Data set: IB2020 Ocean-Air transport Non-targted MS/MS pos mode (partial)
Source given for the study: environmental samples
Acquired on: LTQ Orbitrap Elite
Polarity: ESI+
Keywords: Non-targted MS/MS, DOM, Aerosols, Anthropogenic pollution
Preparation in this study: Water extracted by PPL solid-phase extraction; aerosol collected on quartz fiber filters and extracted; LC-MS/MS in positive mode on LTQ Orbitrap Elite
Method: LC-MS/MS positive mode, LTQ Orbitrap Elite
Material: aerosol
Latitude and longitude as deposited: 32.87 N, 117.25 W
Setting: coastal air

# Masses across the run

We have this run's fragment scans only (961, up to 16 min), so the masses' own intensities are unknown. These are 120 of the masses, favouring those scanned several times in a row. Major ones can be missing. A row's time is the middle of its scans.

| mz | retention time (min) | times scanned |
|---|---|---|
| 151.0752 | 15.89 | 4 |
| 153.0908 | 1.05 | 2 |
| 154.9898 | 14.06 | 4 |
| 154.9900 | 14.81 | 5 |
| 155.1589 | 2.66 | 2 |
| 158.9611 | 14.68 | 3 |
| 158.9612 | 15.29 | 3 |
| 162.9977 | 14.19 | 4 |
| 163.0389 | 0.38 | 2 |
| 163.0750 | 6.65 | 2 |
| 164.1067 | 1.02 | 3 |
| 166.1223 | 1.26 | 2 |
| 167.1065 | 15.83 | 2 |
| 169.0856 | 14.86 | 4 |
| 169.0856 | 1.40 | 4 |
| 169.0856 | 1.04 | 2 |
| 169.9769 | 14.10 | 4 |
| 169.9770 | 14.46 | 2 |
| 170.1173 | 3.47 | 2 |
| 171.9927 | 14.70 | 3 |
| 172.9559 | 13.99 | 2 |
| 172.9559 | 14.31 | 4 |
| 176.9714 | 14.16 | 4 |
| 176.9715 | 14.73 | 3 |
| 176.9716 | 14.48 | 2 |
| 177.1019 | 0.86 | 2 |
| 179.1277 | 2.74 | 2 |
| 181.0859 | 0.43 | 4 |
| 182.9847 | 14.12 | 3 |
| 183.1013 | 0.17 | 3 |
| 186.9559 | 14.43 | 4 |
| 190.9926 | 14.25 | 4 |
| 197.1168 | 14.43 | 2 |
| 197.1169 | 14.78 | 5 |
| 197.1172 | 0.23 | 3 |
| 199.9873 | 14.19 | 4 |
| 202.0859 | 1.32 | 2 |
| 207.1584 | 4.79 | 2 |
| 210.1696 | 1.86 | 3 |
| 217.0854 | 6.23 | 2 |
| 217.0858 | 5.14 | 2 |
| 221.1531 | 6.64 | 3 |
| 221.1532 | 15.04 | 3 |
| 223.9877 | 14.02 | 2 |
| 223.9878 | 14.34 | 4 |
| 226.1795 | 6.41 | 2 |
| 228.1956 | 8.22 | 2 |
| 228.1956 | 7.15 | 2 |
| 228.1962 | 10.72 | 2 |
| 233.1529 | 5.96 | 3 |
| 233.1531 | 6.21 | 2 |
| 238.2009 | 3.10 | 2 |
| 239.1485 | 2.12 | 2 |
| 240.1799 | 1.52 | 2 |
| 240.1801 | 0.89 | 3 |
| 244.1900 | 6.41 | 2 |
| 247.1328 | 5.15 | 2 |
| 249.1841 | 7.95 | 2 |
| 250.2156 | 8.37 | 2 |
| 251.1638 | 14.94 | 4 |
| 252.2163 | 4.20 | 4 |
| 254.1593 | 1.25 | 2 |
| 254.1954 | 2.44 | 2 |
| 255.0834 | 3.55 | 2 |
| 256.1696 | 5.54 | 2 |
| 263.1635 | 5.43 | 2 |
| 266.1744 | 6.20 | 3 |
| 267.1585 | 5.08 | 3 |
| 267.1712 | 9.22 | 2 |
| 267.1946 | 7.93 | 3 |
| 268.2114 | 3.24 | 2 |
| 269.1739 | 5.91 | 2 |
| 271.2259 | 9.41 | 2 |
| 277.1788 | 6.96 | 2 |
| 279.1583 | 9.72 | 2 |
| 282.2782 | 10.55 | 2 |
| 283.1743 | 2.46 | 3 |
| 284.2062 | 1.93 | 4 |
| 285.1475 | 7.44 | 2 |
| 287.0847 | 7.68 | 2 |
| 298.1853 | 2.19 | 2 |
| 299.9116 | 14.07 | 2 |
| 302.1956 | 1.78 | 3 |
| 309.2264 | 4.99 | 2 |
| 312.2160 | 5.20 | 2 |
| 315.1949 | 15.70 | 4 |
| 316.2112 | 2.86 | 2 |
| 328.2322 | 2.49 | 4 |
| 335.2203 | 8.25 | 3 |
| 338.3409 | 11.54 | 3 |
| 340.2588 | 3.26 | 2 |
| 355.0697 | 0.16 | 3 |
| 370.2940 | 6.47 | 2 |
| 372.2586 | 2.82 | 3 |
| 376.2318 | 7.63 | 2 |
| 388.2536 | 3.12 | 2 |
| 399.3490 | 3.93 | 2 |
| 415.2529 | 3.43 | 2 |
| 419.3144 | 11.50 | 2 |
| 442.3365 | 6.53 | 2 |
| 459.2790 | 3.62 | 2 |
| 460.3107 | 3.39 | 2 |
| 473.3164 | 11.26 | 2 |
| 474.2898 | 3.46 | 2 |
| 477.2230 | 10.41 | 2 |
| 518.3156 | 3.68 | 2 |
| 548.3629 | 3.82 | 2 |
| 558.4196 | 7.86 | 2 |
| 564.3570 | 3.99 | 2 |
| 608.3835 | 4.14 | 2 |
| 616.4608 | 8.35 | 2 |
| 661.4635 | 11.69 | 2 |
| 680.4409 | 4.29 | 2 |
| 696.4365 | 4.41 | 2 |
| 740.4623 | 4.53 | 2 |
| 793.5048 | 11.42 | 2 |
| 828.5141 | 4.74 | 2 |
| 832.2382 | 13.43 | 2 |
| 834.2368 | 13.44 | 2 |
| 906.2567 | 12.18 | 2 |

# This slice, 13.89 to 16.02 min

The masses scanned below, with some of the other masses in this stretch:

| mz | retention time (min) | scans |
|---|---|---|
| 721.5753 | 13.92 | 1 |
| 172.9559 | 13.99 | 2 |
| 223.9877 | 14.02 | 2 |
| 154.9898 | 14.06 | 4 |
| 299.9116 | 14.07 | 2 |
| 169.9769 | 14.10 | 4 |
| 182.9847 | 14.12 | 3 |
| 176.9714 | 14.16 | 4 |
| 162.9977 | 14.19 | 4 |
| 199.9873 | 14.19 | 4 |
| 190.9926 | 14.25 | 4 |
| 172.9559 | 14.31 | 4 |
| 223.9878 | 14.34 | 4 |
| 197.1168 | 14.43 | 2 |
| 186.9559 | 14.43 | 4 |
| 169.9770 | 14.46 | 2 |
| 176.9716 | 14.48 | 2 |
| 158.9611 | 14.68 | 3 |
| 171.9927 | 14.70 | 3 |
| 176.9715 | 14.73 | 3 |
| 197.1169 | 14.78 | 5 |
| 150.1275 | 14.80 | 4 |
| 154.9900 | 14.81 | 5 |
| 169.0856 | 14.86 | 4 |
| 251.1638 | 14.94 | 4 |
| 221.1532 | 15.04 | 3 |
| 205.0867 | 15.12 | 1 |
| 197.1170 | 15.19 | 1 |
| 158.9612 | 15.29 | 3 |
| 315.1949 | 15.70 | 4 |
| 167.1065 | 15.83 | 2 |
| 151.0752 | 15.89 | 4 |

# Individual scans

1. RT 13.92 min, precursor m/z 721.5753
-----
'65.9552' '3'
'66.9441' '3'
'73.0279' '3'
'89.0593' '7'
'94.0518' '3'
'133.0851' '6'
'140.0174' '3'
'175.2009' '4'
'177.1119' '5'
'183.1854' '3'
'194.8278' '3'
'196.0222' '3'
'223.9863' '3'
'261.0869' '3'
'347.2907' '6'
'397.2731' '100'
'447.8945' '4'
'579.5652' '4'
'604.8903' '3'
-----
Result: C42H82NaO5S+; most likely C42H82O5S as [M+Na]+. No structure assigned. Another ion of the same compound would help confirm this. (p = 0.82).
Fragment ions: 347.2907: C21H40NaO2+; 397.2731: C21H42NaO3S+

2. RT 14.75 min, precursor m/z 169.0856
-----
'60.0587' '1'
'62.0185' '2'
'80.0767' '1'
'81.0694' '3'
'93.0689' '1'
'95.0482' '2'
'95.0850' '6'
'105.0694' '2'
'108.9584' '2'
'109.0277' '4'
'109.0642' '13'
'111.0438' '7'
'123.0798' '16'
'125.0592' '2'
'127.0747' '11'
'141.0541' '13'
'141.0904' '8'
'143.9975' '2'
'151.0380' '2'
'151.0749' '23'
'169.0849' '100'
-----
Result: C9H13O3+; most likely C9H12O3 as [M+H]+. No structure assigned. (p = 0.84).
Fragment ions: 81.0694: C6H9+; 93.0689: C7H9+; 95.0482: C6H7O+; 95.0850: C7H11+; 105.0694: C8H9+; 109.0277: C6H5O2+; 109.0642: C7H9O+; 111.0438: C6H7O2+; 123.0798: C8H11O+; 125.0592: C7H9O2+; 127.0747: C7H11O2+; 141.0541: C7H9O3+; 141.0904: C8H13O2+; 151.0749: C9H11O2+; 169.0849: C9H13O3+ (precursor)
Candidates for C9H12O3 [M+H]+, with the chance of each: 3-methyl-2-(3-oxobutyl)-2H-furan-5-one, CC(=O)CCC1OC(=O)C=C1C (0.11); 3,5-dimethyl-5-(2-oxopropyl)furan-2-one, CC(=O)CC1(C)C=C(C)C(=O)O1 (0.04); 8-oxaspiro[4.5]decane-7,9-dione, O=C1CC2(CCCC2)CC(=O)O1 (0.03); not listed (0.82)

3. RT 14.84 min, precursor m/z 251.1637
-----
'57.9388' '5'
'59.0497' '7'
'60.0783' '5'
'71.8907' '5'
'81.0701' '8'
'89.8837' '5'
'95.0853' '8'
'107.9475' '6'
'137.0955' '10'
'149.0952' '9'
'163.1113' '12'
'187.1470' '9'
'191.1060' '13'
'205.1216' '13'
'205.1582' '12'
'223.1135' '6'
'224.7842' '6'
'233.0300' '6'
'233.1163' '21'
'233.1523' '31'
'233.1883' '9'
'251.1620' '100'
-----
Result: Composition C15H23O3+; not identified further. (p = 0.98).
Fragment ions: 59.0497: C3H7O+; 81.0701: C6H9+; 95.0853: C7H11+; 137.0955: C9H13O+; 149.0952: C10H13O+; 163.1113: C11H15O+; 187.1470: C14H19+; 191.1060: C12H15O2+; 205.1216: C13H17O2+; 205.1582: C14H21O+; 233.1523: C15H21O2+; 251.1620: C15H23O3+ (precursor)
Candidates, with the chance of each: 1-alpha-hydroxy-isodrimenine, CC1(C)CCC(O)C2(C)C3=C(CCC12)COC3=O as [M+H]+ (0.07); 3Beta-Hydroxyconfertifolin, CC12CCC(O)C(C)(C)C1CCC1=C2COC1=O as [M+H]+ (0.05); Heyneanone B, CC1=CC(=O)C(=C(C)C)CC(O)C(C)(O)CCC1O as [M+H-H2O]+ (0.04); tremul-2-ene-12(11)-lactone, CC1CCC2=C(COC2=O)C2(O)CC(C)(C)CC12 as [M+H]+ (0.03); not listed (0.81)

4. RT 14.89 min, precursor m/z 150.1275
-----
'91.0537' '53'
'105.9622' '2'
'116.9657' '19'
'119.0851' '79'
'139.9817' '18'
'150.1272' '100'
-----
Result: Composition C10H16N+; not identified further. (p = 1.00). Class: Benzene and substituted derivatives.
Fragment ions: 91.0537: C7H7+; 119.0851: C9H11+; 150.1272: C10H16N+ (precursor)

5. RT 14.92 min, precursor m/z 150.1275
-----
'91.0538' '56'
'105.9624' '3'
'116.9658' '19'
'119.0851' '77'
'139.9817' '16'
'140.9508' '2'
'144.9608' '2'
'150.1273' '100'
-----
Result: Composition C10H16N+; not identified further. (p = 1.00). Class: Benzene and substituted derivatives.
Fragment ions: 91.0538: C7H7+; 119.0851: C9H11+; 150.1273: C10H16N+ (precursor)

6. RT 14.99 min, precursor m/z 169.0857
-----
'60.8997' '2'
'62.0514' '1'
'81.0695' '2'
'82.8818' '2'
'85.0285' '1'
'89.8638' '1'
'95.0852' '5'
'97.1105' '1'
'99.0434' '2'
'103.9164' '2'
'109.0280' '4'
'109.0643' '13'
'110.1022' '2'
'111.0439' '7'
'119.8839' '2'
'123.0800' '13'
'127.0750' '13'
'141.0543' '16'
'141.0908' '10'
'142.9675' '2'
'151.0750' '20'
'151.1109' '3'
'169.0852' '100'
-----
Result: C9H13O3+; most likely C9H12O3 as [M+H]+. No structure assigned. (p = 0.83).
Fragment ions: 81.0695: C6H9+; 85.0285: C4H5O2+; 95.0852: C7H11+; 99.0434: C5H7O2+; 109.0280: C6H5O2+; 109.0643: C7H9O+; 111.0439: C6H7O2+; 123.0800: C8H11O+; 127.0750: C7H11O2+; 141.0543: C7H9O3+; 141.0908: C8H13O2+; 151.0750: C9H11O2+; 169.0852: C9H13O3+ (precursor)
Candidates for C9H12O3 [M+H]+, with the chance of each: 3-methyl-2-(3-oxobutyl)-2H-furan-5-one, CC(=O)CCC1OC(=O)C=C1C (0.11); 3,5-dimethyl-5-(2-oxopropyl)furan-2-one, CC(=O)CC1(C)C=C(C)C(=O)O1 (0.04); 8-oxaspiro[4.5]decane-7,9-dione, O=C1CC2(CCCC2)CC(=O)O1 (0.03); not listed (0.82)

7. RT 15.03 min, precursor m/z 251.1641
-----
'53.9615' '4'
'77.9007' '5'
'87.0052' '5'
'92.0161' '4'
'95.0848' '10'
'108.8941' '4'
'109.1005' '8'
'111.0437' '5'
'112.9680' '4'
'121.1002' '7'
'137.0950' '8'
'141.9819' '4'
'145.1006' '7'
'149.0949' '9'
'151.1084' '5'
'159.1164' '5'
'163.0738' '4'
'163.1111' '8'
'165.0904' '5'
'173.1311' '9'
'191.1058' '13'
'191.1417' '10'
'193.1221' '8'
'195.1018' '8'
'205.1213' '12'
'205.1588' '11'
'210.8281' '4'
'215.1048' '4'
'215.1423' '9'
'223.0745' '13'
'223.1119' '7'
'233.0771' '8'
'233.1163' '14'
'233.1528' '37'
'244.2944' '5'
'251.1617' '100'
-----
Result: Precursor loses H2O to 233.1528, 2 H2O to 215.1423, CH2O2 to 205.1588, C2H6O to 205.1213. Low-mass fragments fit 165.0904 C10H13O2+, 163.1111 C11H15O+, 159.1164 C12H15+, 145.1006 C11H13+, 121.1002 C9H13+, 111.0437 C6H7O2+, 109.1005 C8H13+, 95.0848 C7H11+.

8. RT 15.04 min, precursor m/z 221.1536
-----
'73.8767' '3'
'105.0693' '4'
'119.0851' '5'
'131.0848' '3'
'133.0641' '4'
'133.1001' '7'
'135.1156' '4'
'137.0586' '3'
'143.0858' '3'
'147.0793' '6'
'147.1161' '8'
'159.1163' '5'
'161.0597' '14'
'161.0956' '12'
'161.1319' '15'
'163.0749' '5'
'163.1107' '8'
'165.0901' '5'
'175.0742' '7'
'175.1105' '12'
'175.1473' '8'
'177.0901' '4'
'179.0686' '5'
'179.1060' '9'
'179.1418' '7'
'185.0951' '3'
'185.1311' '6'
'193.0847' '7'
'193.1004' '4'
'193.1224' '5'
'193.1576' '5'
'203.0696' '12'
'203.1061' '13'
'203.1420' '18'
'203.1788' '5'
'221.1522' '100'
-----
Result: Composition C14H21O2+; not identified further. (p = 0.99).
Fragment ions: 105.0693: C8H9+; 119.0851: C9H11+; 131.0848: C10H11+; 133.0641: C9H9O+; 133.1001: C10H13+; 135.1156: C10H15+; 137.0586: C8H9O2+; 143.0858: C11H11+; 147.0793: C10H11O+; 147.1161: C11H15+; 159.1163: C12H15+; 161.0956: C11H13O+; 161.1319: C12H17+; 163.0749: C10H11O2+; 163.1107: C11H15O+; 165.0901: C10H13O2+; 175.1105: C12H15O+; 175.1473: C13H19+; 177.0901: C11H13O2+; 179.1060: C11H15O2+; 179.1418: C12H19O+; 185.1311: C14H17+; 193.1224: C12H17O2+; 193.1576: C13H21O+; 203.1420: C14H19O+; 221.1522: C14H21O2+ (precursor)

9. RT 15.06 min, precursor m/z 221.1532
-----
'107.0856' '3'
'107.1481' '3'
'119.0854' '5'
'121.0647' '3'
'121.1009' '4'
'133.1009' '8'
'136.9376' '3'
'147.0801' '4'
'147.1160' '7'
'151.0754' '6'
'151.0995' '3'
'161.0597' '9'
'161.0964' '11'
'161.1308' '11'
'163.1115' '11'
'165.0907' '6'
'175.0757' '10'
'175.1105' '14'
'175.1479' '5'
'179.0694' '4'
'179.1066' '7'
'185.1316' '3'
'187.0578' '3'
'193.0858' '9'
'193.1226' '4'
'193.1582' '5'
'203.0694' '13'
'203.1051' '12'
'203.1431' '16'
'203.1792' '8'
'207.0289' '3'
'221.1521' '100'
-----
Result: Composition C14H21O2+; not identified further. (p = 0.99).
Fragment ions: 107.0856: C8H11+; 119.0854: C9H11+; 121.0647: C8H9O+; 121.1009: C9H13+; 133.1009: C10H13+; 147.0801: C10H11O+; 147.1160: C11H15+; 151.0754: C9H11O2+; 161.0964: C11H13O+; 163.1115: C11H15O+; 165.0907: C10H13O2+; 175.1105: C12H15O+; 175.1479: C13H19+; 179.1066: C11H15O2+; 185.1316: C14H17+; 193.1226: C12H17O2+; 193.1582: C13H21O+; 203.1431: C14H19O+; 221.1521: C14H21O2+ (precursor)

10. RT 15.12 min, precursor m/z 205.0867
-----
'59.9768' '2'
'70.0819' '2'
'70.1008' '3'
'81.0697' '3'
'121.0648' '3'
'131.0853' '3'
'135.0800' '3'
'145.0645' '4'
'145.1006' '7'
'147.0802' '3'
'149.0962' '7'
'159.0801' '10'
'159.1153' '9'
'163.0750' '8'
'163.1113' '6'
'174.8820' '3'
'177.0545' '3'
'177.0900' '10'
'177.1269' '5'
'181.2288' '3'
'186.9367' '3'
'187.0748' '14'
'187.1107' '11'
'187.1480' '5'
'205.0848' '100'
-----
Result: Precursor loses C2H2O to 163.0750, CH2O2 to 159.0801, C2H4O2 to 145.0645, C2H2O3 to 131.0853. Low-mass fragments fit 145.1006 C11H13+, 135.0800 C9H11O+, 131.0853 C10H11+, 121.0648 C8H9O+, 81.0697 C6H9+.

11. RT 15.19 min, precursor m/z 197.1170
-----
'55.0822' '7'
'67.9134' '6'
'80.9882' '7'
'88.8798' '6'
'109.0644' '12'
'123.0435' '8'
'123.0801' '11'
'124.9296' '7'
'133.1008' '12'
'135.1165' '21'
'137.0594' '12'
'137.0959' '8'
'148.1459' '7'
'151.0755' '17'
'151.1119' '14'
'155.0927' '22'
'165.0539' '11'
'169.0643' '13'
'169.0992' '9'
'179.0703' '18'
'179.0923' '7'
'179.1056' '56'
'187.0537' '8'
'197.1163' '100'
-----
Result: C11H17O3+; most likely C11H16O3 as [M+H]+. No structure assigned. (p = 0.91).
Fragment ions: 109.0644: C7H9O+; 123.0435: C7H7O2+; 123.0801: C8H11O+; 133.1008: C10H13+; 135.1165: C10H15+; 137.0594: C8H9O2+; 137.0959: C9H13O+; 151.0755: C9H11O2+; 151.1119: C10H15O+; 179.1056: C11H15O2+; 197.1163: C11H17O3+ (precursor)
Candidates for C11H16O3 [M+H]+, with the chance of each: Loliolide, CC1(C)CC(O)CC2(C)OC(=O)C=C12 (0.41); not listed (0.59)

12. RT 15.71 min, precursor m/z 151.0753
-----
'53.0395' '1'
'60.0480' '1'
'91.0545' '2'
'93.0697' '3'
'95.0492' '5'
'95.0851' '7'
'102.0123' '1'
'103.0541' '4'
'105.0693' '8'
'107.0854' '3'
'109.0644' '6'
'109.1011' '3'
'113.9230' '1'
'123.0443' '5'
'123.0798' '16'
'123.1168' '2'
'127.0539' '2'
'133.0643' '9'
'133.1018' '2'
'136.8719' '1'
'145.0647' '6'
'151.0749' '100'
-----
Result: Composition C9H11O2+; not identified further. (p = 1.00).
Fragment ions: 91.0545: C7H7+; 93.0697: C7H9+; 95.0492: C6H7O+; 95.0851: C7H11+; 103.0541: C8H7+; 105.0693: C8H9+; 107.0854: C8H11+; 109.0644: C7H9O+; 123.0443: C7H7O2+; 123.0798: C8H11O+; 133.0643: C9H9O+; 151.0749: C9H11O2+ (precursor)

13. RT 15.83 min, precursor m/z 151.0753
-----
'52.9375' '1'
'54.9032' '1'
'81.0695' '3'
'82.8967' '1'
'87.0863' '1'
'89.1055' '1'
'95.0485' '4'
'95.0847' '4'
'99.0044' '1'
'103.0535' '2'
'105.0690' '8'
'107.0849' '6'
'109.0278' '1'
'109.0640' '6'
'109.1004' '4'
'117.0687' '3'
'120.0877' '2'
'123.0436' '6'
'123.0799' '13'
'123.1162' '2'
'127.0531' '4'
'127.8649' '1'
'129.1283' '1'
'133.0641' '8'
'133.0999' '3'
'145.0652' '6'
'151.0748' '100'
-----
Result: Composition C9H11O2+; not identified further. (p = 1.00).
Fragment ions: 81.0695: C6H9+; 95.0485: C6H7O+; 95.0847: C7H11+; 103.0535: C8H7+; 105.0690: C8H9+; 107.0849: C8H11+; 109.0278: C6H5O2+; 109.0640: C7H9O+; 123.0436: C7H7O2+; 123.0799: C8H11O+; 133.0641: C9H9O+; 151.0748: C9H11O2+ (precursor)

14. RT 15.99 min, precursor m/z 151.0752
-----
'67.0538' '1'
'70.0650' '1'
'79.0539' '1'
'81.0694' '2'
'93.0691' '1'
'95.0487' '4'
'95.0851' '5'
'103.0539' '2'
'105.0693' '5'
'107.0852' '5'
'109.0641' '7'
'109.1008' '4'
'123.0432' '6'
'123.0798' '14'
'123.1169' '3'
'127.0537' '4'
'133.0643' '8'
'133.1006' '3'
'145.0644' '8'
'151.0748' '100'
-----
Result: Composition C9H11O2+; not identified further. (p = 1.00).
Fragment ions: 67.0538: C5H7+; 79.0539: C6H7+; 81.0694: C6H9+; 93.0691: C7H9+; 95.0487: C6H7O+; 95.0851: C7H11+; 103.0539: C8H7+; 105.0693: C8H9+; 107.0852: C8H11+; 109.0641: C7H9O+; 123.0432: C7H7O2+; 123.0798: C8H11O+; 133.0643: C9H9O+; 151.0748: C9H11O2+ (precursor)

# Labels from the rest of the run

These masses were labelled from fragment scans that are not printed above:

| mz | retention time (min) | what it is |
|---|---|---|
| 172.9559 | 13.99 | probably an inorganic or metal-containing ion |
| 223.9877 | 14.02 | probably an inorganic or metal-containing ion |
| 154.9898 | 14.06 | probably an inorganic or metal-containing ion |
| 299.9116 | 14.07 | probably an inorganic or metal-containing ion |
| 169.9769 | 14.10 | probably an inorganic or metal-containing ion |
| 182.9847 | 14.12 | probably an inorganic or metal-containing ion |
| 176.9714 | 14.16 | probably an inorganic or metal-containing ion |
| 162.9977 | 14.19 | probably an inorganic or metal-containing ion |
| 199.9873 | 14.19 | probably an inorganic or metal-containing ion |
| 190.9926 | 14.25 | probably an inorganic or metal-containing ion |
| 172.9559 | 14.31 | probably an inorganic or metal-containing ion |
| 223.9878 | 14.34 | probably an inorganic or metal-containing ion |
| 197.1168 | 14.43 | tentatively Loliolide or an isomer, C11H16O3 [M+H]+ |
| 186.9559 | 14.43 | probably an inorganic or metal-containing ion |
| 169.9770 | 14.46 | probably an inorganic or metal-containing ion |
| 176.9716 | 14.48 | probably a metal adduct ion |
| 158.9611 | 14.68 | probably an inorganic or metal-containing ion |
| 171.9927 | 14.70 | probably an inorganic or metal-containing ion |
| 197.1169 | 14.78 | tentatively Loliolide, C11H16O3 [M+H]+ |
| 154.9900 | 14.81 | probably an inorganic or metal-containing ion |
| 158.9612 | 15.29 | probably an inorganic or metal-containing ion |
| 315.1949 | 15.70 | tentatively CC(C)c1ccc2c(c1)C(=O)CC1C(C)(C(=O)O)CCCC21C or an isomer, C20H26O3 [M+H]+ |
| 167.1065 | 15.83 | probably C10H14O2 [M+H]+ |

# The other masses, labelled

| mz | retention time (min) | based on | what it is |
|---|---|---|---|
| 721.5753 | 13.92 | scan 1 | probably C42H82O5S [M+Na]+ |
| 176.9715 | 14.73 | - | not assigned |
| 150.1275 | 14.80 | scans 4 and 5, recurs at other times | C10H16N+ (perhaps background, or a peak's tail) |
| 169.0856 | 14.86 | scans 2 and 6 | probably C9H12O3 [M+H]+ |
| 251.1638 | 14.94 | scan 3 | C15H23O3+ |
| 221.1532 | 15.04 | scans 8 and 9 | C14H21O2+ |
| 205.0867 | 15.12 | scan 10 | not assigned |
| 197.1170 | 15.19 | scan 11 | probably C11H16O3 [M+H]+ |
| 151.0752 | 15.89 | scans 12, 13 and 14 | C9H11O2+ |